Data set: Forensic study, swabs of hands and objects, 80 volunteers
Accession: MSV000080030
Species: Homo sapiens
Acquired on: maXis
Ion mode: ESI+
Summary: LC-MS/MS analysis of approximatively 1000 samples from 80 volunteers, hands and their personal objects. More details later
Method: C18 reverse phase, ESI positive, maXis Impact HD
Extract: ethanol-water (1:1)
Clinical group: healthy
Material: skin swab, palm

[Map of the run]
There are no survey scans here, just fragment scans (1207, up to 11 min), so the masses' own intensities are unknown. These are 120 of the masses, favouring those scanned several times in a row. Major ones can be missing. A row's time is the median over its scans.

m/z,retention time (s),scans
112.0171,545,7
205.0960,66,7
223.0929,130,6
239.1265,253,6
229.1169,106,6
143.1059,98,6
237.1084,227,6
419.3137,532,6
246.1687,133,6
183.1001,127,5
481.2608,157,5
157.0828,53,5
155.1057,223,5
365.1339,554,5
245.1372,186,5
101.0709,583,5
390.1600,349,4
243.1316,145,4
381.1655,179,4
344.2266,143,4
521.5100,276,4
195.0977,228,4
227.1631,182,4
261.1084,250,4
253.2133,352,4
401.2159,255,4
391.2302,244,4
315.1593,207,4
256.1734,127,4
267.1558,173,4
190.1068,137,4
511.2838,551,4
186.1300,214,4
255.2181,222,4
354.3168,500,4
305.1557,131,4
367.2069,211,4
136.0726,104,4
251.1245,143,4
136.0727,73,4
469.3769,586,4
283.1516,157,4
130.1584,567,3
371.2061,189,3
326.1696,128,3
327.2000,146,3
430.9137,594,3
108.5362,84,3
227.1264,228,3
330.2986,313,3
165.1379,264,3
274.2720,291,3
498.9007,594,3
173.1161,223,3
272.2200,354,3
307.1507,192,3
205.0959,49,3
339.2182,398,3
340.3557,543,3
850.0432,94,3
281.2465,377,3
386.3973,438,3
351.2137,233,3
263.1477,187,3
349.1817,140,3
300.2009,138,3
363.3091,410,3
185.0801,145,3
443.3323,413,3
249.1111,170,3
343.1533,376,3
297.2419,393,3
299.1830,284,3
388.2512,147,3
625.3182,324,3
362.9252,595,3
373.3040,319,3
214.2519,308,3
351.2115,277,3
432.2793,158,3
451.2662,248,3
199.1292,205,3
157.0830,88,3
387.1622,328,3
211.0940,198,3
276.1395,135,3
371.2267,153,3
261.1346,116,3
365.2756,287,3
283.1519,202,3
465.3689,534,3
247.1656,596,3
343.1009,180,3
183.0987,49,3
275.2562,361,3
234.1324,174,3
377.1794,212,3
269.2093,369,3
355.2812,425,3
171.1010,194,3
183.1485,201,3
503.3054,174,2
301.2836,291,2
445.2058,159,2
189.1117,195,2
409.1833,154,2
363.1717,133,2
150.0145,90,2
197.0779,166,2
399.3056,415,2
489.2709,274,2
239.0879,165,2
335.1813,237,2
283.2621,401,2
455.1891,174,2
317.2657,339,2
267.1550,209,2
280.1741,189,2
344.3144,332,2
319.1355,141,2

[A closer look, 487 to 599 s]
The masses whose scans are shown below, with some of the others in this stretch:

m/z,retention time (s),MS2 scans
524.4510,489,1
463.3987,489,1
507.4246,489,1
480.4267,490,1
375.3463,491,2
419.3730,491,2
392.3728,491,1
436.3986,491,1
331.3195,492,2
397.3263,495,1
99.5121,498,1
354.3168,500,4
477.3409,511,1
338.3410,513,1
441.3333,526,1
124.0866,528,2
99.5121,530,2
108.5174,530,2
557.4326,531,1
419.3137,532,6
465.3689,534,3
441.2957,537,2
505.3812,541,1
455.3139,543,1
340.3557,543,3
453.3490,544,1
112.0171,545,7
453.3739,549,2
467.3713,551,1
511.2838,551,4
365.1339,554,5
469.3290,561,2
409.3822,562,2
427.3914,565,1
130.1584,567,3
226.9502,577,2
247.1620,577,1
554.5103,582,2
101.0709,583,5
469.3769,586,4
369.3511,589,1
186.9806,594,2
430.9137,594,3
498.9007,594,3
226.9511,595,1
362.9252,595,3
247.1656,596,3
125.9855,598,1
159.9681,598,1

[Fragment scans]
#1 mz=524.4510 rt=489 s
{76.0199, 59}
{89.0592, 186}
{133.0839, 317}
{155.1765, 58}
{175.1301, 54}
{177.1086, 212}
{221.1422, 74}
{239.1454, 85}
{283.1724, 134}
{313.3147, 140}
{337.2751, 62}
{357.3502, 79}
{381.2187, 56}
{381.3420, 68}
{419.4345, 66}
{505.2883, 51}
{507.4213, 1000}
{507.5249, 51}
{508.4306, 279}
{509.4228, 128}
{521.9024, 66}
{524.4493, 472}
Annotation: Tentatively CCCCCCCCCCCCCCCCOCCOCCOCCOCCOCCOCCO or a related isomer (C28H58O7, [M+NH4]+).
Peak formulas, by exact mass: 524.4493 = C28H62NO7+ (precursor); 507.4213 = C28H59O7+ (loss of NH3); 283.1724 = C12H27O7+

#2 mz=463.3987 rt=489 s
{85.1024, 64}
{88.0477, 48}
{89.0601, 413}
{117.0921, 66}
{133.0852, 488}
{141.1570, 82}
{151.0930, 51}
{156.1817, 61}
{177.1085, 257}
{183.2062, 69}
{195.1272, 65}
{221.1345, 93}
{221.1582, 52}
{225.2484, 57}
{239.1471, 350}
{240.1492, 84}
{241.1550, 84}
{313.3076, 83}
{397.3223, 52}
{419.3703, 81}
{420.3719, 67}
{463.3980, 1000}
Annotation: Low-mass fragments fit 89.0601 C4H9O2+. Often a marker: 89.0601 (polyethylene glycol unit); isomers are possible. Candidate ion formulas, none certain: C26H55O6+ 0.30.

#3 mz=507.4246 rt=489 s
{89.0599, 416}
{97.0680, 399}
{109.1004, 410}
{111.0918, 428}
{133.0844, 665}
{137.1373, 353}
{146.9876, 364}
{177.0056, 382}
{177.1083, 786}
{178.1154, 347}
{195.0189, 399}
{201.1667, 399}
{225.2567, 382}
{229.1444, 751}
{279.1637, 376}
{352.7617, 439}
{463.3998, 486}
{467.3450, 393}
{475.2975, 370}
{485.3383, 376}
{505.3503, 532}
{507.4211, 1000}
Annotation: Elutes with scan 1, and together they fit one molecule, C28H58O7, as [M+NH4]+ there and [M+H]+ here. That would make the ion C28H59O7+.

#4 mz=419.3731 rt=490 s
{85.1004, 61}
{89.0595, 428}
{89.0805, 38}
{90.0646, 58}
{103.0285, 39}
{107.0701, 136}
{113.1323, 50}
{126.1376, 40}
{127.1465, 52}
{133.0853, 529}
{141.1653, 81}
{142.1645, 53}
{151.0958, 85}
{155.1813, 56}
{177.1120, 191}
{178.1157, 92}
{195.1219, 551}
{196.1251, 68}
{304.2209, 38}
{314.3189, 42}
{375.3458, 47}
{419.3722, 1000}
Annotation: Tentatively 2-[2-[2-(2-hexadecoxyethoxy)ethoxy]ethoxy]ethanol, CCCCCCCCCCCCCCCCOCCOCCOCCOCCO or a related isomer (C24H50O5, [M+H]+).
Peak formulas, by exact mass: 419.3722 = C24H51O5+ (precursor); 375.3458 = C22H47O4+ (loss of C2H4O); 195.1219 = C8H19O5+; 151.0958 = C6H15O4+; 113.1323 = C8H17+; 107.0701 = C4H11O3+; 85.1004 = C6H13+

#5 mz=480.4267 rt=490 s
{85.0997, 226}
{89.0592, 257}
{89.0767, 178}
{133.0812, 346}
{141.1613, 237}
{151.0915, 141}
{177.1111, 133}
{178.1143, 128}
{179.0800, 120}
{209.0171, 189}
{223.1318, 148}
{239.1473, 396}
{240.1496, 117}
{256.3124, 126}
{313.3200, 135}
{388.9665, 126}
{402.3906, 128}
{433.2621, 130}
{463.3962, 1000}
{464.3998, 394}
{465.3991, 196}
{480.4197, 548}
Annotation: Low-mass fragments fit 89.0592 C4H9O2+. Often a marker: 89.0592 (polyethylene glycol unit); isomers are possible.

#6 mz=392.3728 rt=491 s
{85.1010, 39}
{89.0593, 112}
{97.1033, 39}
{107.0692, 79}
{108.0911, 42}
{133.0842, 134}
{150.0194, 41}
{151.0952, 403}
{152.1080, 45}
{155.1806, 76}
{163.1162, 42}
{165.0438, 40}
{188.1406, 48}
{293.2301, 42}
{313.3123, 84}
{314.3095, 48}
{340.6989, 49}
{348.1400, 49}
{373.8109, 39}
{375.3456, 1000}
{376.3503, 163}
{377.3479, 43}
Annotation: Ion formula probably C22H50NO4+. Another ion of the same compound would help confirm this.
Peak formulas, by exact mass: 375.3456 = C22H47O4+ (loss of NH3); 151.0952 = C6H15O4+; 107.0692 = C4H11O3+

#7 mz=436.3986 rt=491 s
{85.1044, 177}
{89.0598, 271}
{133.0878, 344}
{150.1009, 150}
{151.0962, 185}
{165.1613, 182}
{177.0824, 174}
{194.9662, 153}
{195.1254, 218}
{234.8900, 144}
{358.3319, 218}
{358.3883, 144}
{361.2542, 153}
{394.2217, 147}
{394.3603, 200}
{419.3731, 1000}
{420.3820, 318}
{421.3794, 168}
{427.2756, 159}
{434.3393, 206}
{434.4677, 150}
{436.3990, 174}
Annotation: Comes out with scan 4, and together they fit one molecule, C24H50O5, as [M+H]+ there and [M+NH4]+ here. That would make the ion C24H54NO5+.

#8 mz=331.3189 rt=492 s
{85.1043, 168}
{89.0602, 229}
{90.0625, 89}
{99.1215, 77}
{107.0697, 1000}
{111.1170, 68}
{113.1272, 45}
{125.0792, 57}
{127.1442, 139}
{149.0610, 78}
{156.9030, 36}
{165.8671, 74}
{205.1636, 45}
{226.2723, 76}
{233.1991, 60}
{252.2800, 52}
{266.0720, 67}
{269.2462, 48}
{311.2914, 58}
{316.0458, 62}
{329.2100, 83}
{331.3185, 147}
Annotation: Ion formula probably C20H43O3+.
Peak formulas, by exact mass: 331.3185 = C20H43O3+ (precursor); 269.2462 = C17H33O2+; 111.1170 = C8H15+; 107.0697 = C4H11O3+
Chance of each structure for C20H42O3 [M+H]+: 2-(2-hexadecoxyethoxy)ethanol, CCCCCCCCCCCCCCCCOCCOCCO (17%); 1-O-hexadecyl-2-O-methyl-glycerol, CCCCCCCCCCCCCCCCOCC(CO)OC (11%); 2-(2-hexadecan-6-yloxyethoxy)ethanol, CCCCCCCCCCC(CCCCC)OCCOCCO (4%); 2-[2-(2-hexyldecoxy)ethoxy]ethanol, CCCCCCCCC(CCCCCC)COCCOCCO (3%); something else (65%)

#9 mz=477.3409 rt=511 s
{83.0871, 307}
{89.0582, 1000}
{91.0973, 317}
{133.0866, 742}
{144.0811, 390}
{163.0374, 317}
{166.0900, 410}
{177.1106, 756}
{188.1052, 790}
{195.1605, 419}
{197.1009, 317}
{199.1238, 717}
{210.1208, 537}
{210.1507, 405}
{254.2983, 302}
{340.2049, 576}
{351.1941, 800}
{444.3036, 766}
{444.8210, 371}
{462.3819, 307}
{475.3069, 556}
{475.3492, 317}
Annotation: Ion formula probably C25H49O8+. Some main peaks are unassigned, so the spectrum may be mixed.

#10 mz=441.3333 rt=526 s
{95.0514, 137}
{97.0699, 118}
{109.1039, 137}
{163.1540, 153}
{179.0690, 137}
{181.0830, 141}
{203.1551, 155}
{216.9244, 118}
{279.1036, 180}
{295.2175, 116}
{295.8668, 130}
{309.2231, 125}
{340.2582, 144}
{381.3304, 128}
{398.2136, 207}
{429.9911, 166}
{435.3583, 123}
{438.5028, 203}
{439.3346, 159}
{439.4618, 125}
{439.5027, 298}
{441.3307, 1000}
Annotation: Ion formula probably C24H50KO4+. Another ion of the same compound would help confirm this. Some main peaks are unassigned, so the spectrum may be mixed.

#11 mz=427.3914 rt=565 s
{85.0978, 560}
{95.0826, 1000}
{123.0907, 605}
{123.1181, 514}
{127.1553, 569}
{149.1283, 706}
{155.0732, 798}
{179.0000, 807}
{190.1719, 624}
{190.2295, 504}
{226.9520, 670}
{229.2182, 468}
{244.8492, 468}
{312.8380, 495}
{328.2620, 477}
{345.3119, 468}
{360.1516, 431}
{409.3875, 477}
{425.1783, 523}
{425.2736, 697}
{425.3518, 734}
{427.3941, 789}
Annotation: Ion formula probably C30H51O+. Some main peaks are unassigned, so the spectrum may be mixed.

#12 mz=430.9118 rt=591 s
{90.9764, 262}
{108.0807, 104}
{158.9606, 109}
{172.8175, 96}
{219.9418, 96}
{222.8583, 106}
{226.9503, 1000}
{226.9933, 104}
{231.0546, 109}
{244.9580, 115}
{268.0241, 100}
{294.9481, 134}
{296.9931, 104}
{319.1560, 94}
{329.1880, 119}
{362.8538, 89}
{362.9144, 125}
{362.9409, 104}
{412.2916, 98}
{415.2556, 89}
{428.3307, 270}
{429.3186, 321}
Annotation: Likely salt cluster ion. A better scan would help confirm this.

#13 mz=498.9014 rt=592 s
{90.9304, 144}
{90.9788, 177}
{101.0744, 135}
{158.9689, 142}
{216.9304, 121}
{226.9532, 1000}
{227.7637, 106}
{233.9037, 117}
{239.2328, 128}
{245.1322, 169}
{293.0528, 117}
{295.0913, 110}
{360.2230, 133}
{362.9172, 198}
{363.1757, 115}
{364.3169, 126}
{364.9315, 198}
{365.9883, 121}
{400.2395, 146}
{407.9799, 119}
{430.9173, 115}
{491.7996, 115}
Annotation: Likely salt cluster ion. A better scan would help confirm this.

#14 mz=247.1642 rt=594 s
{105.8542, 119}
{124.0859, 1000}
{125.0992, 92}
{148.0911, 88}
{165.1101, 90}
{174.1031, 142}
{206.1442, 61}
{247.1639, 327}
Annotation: Ion formula probably C12H19N6+. A better scan would help confirm this.
Peak formulas, by exact mass: 247.1639 = C12H19N6+ (precursor); 174.1031 = C10H12N3+ (loss of C2H7N3); 124.0859 = C6H10N3+

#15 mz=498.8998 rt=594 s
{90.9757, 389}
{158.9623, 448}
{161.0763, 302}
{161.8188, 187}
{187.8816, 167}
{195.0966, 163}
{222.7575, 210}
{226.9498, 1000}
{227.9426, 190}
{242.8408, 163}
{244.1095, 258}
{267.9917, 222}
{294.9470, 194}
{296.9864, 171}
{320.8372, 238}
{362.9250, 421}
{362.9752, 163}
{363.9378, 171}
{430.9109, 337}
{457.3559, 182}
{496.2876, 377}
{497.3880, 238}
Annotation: Likely salt cluster ion. A better scan would help confirm this.

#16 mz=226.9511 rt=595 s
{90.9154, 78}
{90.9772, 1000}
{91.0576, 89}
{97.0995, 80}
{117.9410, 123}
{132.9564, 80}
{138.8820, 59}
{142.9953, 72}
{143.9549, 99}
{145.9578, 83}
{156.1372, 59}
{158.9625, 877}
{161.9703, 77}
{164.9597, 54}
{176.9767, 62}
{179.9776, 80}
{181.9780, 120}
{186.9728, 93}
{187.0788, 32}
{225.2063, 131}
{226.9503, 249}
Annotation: Likely salt cluster ion.

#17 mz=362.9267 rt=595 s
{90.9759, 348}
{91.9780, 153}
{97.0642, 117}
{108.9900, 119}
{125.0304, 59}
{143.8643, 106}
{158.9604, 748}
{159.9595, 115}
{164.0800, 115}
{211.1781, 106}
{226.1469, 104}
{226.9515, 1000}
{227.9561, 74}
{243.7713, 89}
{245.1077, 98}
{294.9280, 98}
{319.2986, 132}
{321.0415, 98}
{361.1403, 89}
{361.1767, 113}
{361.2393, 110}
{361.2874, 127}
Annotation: Likely salt cluster ion. A better scan would help confirm this.

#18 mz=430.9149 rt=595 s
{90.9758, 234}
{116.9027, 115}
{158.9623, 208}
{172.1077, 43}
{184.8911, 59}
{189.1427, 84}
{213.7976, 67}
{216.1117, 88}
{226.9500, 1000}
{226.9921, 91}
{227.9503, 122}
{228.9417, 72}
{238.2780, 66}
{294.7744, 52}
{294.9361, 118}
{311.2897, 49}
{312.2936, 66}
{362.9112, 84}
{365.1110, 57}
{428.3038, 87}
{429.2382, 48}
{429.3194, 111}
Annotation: Likely salt cluster ion.

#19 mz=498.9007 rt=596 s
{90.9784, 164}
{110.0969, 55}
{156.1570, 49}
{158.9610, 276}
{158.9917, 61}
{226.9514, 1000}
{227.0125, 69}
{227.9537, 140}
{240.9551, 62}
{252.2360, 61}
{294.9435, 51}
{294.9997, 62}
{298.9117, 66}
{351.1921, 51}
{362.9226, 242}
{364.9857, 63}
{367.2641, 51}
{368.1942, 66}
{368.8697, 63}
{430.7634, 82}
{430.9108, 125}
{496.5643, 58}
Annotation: Likely salt cluster ion.

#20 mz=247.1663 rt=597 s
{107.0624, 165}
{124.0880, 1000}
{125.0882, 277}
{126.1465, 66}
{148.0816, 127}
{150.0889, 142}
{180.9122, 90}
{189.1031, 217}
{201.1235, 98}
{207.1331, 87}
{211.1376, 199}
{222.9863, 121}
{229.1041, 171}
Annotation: Ion formula probably C12H19N6+. A better scan would help confirm this.

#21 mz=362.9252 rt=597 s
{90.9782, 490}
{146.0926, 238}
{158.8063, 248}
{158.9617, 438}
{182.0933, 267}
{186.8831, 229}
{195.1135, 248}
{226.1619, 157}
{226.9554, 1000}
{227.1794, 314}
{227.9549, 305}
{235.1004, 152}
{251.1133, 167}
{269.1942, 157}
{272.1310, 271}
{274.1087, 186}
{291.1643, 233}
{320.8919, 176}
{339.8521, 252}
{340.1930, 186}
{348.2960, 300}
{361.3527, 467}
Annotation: Likely salt cluster ion. A better scan would help confirm this.

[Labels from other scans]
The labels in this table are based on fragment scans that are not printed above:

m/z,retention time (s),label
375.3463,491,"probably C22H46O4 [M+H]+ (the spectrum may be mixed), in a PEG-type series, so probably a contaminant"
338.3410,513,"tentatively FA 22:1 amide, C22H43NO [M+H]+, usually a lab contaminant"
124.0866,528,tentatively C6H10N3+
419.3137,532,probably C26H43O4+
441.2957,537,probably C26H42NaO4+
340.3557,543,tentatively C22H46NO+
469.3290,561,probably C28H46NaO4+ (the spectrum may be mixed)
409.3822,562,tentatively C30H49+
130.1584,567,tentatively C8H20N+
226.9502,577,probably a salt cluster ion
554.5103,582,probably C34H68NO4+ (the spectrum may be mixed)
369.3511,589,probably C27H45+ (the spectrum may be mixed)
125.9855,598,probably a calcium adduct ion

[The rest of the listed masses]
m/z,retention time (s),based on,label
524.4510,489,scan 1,"tentatively CCCCCCCCCCCCCCCCOCCOCCOCCOCCOCCOCCO or an isomer, C28H58O7 [M+NH4]+, usually a lab contaminant"
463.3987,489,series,"probably an ethoxylated polymer, one of a series 44.026 Da apart in neutral mass"
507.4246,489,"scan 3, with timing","probably [M+H]+ of the molecule that gives 524.4510 (tentatively CCCCCCCCCCCCCCCCOCCOCCOCCOCCOCCOCCO or an isomer), usually a lab contaminant"
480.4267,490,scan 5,unknown
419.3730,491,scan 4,"tentatively 2-[2-[2-(2-hexadecoxyethoxy)ethoxy]ethoxy]ethanol or an isomer, C24H50O5 [M+H]+, usually a lab contaminant"
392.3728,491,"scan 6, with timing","probably [M+NH4]+ of the molecule that gives 375.3463 (C22H46O4), in a PEG-type series, so probably a contaminant"
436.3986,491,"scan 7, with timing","probably [M+NH4]+ of the molecule that gives 419.3730 (C24H50O5), usually a lab contaminant"
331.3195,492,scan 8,"tentatively C20H43O3+, in a PEG-type series, so probably a contaminant"
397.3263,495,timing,"probably [M+Na]+ of the molecule that gives 375.3463 (C22H46O4), in a PEG-type series, so probably a contaminant"
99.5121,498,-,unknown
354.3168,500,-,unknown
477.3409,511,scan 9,tentatively C25H49O8+ (the spectrum may be mixed)
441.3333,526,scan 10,tentatively C24H50KO4+ (the spectrum may be mixed)
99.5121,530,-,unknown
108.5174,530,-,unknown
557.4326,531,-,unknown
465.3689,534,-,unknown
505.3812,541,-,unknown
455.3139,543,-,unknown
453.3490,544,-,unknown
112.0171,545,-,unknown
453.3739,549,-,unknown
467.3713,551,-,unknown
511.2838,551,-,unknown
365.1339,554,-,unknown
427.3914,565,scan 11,tentatively C30H51O+ (the spectrum may be mixed)
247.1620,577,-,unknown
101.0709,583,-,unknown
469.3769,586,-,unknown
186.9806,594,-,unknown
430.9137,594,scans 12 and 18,probably a salt cluster ion
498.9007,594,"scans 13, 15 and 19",probably a salt cluster ion
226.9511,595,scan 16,probably a salt cluster ion
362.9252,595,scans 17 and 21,probably a salt cluster ion
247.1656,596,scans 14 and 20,tentatively C12H19N6+
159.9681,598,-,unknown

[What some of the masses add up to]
- At 489 s, 2 masses probably come from one molecule, tentatively CCCCCCCCCCCCCCCCOCCOCCOCCOCCOCCOCCO or an isomer (C28H58O7), usually a lab contaminant: 524.4510 [M+NH4]+ and 507.4246 [M+H]+.
- At 491 s, 2 masses probably come from one molecule, tentatively 2-[2-[2-(2-hexadecoxyethoxy)ethoxy]ethoxy]ethanol or an isomer (C24H50O5), usually a lab contaminant: 419.3730 [M+H]+ and 436.3986 [M+NH4]+.
- At 491 s, 3 masses probably come from one molecule, C22H46O4, in a PEG-type series, so probably a contaminant: 375.3463 [M+H]+, 397.3263 [M+Na]+ and 392.3728 [M+NH4]+.